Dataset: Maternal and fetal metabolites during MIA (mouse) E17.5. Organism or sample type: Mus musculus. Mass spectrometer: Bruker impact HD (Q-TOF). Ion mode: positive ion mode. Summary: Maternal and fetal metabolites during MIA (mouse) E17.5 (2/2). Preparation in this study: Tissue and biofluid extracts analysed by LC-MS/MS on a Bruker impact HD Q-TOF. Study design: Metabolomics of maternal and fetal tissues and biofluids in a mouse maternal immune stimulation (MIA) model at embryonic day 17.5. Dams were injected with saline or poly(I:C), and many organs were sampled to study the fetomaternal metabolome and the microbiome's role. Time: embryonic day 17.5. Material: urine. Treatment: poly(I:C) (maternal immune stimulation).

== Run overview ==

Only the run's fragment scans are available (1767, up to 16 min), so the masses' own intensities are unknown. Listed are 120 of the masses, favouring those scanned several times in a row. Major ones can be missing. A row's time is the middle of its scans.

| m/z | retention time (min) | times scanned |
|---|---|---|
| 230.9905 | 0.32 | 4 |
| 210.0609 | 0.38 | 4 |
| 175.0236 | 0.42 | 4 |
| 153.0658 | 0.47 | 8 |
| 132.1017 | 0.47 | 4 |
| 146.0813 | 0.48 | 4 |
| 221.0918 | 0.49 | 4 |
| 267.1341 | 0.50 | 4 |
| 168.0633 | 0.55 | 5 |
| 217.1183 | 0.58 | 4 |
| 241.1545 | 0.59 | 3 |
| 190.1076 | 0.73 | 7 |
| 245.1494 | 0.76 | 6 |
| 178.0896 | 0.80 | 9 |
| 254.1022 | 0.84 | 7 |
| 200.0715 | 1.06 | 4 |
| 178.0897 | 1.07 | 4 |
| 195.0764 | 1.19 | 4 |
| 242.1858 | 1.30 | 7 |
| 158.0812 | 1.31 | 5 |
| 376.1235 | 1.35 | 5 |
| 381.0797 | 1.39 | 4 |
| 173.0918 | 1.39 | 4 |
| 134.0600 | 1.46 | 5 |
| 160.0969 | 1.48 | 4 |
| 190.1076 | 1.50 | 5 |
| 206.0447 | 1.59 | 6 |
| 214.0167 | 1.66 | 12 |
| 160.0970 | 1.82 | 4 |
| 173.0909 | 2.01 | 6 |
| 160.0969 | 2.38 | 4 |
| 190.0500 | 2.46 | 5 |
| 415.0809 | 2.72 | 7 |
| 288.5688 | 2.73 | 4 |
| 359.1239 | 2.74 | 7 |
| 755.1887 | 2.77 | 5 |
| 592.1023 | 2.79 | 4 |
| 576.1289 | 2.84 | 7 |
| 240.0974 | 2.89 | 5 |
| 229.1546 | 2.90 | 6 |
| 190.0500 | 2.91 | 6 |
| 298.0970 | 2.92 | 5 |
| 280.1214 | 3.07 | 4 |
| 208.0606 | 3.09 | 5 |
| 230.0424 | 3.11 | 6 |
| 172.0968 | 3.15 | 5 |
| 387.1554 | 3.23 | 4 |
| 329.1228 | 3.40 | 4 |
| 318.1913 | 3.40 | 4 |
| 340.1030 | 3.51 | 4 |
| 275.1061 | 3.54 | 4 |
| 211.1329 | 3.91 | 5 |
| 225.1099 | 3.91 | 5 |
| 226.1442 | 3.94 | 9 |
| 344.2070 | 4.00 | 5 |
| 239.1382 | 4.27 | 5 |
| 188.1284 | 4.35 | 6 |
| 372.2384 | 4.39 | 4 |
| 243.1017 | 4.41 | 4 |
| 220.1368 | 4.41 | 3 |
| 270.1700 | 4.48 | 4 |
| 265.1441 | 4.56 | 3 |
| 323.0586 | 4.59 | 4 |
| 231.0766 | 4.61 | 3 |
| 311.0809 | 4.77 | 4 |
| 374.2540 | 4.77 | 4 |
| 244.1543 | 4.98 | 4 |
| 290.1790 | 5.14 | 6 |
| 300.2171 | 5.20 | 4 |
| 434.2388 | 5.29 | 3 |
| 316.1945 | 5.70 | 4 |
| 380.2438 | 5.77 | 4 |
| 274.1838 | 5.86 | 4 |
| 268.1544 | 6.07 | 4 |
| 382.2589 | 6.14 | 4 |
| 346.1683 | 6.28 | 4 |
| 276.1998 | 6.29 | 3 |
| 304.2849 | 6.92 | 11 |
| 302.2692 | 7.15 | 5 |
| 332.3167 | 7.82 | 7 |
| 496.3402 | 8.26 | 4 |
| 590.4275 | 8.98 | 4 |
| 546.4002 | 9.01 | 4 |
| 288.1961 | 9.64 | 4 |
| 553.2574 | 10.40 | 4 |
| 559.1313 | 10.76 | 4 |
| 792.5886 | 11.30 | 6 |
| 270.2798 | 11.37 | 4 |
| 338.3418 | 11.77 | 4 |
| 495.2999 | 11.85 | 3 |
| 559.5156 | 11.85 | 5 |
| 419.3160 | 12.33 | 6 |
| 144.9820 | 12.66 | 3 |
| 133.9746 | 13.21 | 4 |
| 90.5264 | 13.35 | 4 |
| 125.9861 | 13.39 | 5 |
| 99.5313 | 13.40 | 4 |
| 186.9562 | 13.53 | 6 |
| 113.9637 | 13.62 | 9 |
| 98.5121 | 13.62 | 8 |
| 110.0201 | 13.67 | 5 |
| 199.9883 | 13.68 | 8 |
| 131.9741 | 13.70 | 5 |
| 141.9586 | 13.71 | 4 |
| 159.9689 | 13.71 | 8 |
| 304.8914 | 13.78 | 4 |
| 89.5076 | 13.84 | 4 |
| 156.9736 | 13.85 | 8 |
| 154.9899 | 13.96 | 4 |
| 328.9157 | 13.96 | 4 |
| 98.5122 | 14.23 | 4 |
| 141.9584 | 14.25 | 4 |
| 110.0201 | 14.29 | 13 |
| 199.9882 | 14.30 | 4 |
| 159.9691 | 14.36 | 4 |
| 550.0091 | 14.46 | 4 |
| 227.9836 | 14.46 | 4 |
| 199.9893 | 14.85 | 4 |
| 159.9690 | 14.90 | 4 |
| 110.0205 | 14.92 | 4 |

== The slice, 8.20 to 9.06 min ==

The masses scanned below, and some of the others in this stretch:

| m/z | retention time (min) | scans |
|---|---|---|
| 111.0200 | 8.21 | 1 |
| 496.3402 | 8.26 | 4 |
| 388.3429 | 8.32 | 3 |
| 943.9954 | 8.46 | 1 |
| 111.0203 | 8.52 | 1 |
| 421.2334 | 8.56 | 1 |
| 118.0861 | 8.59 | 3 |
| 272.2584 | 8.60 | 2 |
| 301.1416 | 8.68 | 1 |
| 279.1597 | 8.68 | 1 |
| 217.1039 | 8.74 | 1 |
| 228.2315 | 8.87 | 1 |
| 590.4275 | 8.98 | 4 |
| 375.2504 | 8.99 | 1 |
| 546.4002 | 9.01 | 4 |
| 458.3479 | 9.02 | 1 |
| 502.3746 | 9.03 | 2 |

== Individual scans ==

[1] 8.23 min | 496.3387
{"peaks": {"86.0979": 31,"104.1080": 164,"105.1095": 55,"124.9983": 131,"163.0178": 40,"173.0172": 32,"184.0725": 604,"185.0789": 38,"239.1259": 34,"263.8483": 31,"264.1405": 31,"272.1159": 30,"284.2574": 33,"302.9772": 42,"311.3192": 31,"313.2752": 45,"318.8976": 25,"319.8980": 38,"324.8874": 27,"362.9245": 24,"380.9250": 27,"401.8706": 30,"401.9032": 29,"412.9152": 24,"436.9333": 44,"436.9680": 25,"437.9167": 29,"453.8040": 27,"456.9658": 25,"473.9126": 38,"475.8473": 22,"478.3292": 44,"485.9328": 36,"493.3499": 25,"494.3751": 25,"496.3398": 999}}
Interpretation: Level 3: LPC 16:0 | C24H50NO7P | [M+H]+.
Peak formulas, by exact mass: 104.1080 = C5H14NO+; 184.0725 = C5H15NO4P+; 239.1259 = C13H19O4+; 284.2574 = C17H34NO2+; 313.2752 = C19H37O3+; 478.3292 = C24H49NO6P+ (loss of H2O); 496.3398 = C24H51NO7P+ (precursor)

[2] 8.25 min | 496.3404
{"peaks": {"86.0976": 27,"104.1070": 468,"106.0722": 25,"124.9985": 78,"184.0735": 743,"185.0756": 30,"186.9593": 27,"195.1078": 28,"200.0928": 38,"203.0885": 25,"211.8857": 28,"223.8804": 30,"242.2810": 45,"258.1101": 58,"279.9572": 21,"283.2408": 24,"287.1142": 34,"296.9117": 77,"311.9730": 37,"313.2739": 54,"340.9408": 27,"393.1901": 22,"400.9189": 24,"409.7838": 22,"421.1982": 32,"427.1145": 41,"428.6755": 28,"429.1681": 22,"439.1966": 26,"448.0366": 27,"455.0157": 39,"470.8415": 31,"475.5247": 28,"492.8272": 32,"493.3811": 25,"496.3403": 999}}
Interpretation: LPC 16:0, C24H50NO7P, [M+H]+; lysophosphatidylcholine by its class-specific fragments.
Peak formulas, by exact mass: 104.1070 = C5H14NO+; 124.9985 = C2H6O4P+; 184.0735 = C5H15NO4P+; 200.0928 = C9H14NO4+; 258.1101 = C8H21NO6P+; 313.2739 = C19H37O3+; 496.3403 = C24H51NO7P+ (precursor)

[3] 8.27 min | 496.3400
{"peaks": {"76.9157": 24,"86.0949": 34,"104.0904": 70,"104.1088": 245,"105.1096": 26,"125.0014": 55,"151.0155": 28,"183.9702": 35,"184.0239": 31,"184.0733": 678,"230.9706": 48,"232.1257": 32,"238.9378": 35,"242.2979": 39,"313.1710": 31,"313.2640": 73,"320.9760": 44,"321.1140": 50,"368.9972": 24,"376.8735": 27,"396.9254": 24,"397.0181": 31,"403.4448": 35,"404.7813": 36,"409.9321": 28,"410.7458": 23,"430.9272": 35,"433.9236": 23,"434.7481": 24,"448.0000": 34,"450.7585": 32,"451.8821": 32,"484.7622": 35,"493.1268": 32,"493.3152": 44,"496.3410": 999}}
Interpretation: Composition C24H51NO7P+; not identified further. Confidence 1.00. Likely class: Glycerophospholipids.
Peak formulas, by exact mass: 151.0155 = C4H8O4P+; 184.0733 = C5H15NO4P+; 496.3410 = C24H51NO7P+ (precursor)

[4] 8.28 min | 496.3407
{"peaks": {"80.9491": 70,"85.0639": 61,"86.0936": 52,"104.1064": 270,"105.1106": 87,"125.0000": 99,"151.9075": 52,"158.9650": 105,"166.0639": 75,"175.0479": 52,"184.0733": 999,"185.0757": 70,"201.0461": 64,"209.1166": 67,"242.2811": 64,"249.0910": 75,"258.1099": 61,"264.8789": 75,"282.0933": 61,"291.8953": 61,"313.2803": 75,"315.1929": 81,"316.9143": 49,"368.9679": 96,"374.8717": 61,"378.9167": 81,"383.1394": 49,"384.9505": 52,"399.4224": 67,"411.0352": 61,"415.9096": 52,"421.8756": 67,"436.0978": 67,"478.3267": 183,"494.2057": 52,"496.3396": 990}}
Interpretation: lysophosphatidylcholine; LPC 16:0; C24H50NO7P; [M+H]+.
Peak formulas, by exact mass: 85.0639 = C5H9O+; 104.1064 = C5H14NO+; 125.0000 = C2H6O4P+; 184.0733 = C5H15NO4P+; 209.1166 = C12H17O3+; 258.1099 = C8H21NO6P+; 315.1929 = C13H32O6P+; 478.3267 = C24H49NO6P+ (loss of H2O); 496.3396 = C24H51NO7P+ (precursor)

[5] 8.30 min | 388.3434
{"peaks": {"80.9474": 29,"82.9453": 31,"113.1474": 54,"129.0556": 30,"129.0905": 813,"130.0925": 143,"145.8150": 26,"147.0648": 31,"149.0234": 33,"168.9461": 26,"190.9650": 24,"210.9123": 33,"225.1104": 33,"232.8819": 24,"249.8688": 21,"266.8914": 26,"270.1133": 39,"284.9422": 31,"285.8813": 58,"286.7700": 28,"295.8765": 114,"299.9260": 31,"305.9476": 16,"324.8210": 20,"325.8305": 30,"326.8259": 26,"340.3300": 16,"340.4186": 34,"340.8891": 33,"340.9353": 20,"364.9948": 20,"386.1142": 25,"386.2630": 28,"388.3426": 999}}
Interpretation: Best ion formula, uncertain: C22H46NO4+. A better scan would help confirm this. Confidence 0.76.
Peak formulas, by exact mass: 129.0905 = C7H13O2+; 388.3426 = C22H46NO4+ (precursor)

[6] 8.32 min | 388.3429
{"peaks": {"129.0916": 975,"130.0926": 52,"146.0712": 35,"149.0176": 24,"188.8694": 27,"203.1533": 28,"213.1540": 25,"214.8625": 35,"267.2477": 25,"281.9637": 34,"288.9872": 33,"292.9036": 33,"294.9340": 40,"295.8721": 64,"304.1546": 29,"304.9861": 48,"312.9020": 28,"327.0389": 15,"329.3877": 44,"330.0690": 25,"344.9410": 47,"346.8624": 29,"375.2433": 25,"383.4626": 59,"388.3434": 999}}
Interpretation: Best ion formula, uncertain: C22H46NO4+. A better scan would help confirm this. Confidence 0.76.
Peak formulas, by exact mass: 129.0916 = C7H13O2+; 388.3434 = C22H46NO4+ (precursor)

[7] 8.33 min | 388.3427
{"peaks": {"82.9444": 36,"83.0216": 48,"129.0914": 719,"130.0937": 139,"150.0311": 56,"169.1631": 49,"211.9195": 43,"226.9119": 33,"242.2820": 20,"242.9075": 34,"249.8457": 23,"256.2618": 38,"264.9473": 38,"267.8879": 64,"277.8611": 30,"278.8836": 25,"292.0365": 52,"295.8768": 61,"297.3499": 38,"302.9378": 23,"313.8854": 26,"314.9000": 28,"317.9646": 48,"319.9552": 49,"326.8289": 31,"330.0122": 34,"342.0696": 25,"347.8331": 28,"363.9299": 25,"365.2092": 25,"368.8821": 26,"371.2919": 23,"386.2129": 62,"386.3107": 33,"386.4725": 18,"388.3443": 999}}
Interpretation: Best ion formula, uncertain: C22H46NO4+. A better scan would help confirm this. Confidence 0.75.
Peak formulas, by exact mass: 129.0914 = C7H13O2+; 256.2618 = C16H34NO+; 297.3499 = C21H45+ (loss of CHNO4); 388.3443 = C22H46NO4+ (precursor)

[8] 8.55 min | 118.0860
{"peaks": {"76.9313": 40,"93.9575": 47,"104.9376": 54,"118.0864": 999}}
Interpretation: Best ion formula, uncertain: C5H12NO2+.

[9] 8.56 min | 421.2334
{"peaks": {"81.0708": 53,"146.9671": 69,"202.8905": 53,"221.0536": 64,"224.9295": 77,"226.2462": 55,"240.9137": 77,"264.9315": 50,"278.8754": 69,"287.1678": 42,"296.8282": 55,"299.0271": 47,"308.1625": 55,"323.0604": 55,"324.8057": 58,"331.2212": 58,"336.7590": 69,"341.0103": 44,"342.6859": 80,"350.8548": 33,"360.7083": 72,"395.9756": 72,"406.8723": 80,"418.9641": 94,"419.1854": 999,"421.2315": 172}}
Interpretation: Best ion formula, uncertain: C18H39NaO7P+. A better scan would help confirm this. Some main peaks are unassigned, so the spectrum may be mixed.

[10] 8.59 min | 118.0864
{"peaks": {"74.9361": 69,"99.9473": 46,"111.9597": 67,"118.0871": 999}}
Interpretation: Best ion formula, uncertain: C5H12NO2+.

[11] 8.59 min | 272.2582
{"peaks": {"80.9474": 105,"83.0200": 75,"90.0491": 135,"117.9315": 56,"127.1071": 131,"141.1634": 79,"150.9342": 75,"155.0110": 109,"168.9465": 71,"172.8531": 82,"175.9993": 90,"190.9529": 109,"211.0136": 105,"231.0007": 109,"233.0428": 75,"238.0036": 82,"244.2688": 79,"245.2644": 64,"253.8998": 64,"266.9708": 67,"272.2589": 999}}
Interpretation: Best ion formula, uncertain: C16H34NO2+.

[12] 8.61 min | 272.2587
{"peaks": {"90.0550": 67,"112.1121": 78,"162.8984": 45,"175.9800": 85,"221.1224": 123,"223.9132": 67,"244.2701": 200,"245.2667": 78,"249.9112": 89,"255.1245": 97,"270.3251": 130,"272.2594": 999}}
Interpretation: Best ion formula, uncertain: C16H34NO2+.

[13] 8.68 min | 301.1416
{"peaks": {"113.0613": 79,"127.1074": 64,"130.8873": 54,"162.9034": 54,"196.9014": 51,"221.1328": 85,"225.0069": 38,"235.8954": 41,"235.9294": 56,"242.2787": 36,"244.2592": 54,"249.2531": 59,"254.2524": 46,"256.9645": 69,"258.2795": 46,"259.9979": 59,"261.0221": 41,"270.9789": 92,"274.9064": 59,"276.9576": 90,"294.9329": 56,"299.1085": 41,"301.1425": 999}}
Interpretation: Best ion formula, uncertain: C16H22NaO4+. Another ion of the same compound would help confirm this.

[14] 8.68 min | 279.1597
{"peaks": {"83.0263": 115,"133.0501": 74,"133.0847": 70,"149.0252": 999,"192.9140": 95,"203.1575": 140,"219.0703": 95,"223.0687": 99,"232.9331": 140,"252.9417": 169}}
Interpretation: C16H23O4+; most likely C16H22O4 as [M+H]+. No structure assigned. Some main peaks are unassigned, so the spectrum may be mixed.

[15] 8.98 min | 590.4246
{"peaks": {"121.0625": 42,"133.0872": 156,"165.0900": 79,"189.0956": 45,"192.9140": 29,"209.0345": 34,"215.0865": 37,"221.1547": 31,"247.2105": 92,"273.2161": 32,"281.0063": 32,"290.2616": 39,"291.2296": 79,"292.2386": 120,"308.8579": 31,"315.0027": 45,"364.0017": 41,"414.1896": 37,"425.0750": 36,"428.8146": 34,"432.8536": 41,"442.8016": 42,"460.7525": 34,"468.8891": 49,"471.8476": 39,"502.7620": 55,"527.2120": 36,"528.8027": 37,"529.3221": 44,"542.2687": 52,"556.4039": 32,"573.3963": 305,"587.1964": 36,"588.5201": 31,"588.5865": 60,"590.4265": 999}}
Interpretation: Best ion formula, uncertain: C31H60NO9+.

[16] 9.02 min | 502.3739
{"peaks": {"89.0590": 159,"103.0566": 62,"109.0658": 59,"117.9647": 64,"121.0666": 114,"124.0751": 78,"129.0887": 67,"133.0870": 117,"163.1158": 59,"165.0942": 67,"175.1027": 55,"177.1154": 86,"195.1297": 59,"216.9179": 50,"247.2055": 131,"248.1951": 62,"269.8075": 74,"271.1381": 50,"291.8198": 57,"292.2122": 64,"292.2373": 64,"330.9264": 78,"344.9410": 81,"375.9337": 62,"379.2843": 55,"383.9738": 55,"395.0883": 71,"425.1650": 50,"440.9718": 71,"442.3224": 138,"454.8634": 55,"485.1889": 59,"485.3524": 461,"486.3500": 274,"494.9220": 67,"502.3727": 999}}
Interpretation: Best ion formula, uncertain: C27H52NO7+.

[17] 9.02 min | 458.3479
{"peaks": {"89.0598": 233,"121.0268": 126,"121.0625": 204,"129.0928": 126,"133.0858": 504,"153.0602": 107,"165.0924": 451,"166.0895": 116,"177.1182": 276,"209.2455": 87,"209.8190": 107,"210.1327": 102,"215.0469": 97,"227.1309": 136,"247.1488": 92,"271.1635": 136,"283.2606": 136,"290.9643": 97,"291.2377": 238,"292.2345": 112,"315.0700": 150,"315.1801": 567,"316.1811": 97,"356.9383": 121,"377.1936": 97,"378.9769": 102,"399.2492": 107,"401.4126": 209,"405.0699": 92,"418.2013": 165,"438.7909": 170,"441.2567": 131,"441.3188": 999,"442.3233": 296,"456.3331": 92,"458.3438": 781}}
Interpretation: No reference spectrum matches. No formula scored well. Precursor loses NH3 to 441.3188. Low-mass fragments fit 89.0598 C4H9O2+. Possible markers: 89.0598 (polyethylene glycol unit).

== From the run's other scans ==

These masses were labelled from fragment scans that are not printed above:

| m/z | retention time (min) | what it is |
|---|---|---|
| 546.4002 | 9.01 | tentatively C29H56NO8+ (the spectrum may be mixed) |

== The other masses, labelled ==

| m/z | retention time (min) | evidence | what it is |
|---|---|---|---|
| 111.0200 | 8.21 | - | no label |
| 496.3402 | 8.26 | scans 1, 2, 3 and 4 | LPC 16:0, C24H50NO7P [M+H]+ |
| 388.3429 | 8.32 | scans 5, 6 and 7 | tentatively C22H46NO4+ |
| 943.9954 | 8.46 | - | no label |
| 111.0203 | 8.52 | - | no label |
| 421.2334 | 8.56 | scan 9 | tentatively C18H39NaO7P+ (the spectrum may be mixed) |
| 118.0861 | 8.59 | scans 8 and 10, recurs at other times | tentatively C5H12NO2+ (perhaps background, or a peak's tail) |
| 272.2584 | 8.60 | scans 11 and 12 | tentatively C16H34NO2+ |
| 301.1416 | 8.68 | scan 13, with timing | probably [M+Na]+ of the molecule that gives 279.1597 (C16H22O4) |
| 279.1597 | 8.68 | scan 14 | probably C16H22O4 [M+H]+ (the spectrum may be mixed) |
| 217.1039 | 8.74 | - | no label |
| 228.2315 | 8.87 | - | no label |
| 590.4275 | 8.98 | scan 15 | tentatively C31H60NO9+ |
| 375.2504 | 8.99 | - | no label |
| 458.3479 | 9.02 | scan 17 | no label |
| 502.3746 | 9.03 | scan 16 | tentatively C27H52NO7+ |

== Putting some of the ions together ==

- At 8.68 min, 2 masses probably come from one molecule, C16H22O4: 279.1597 [M+H]+ and 301.1416 [M+Na]+.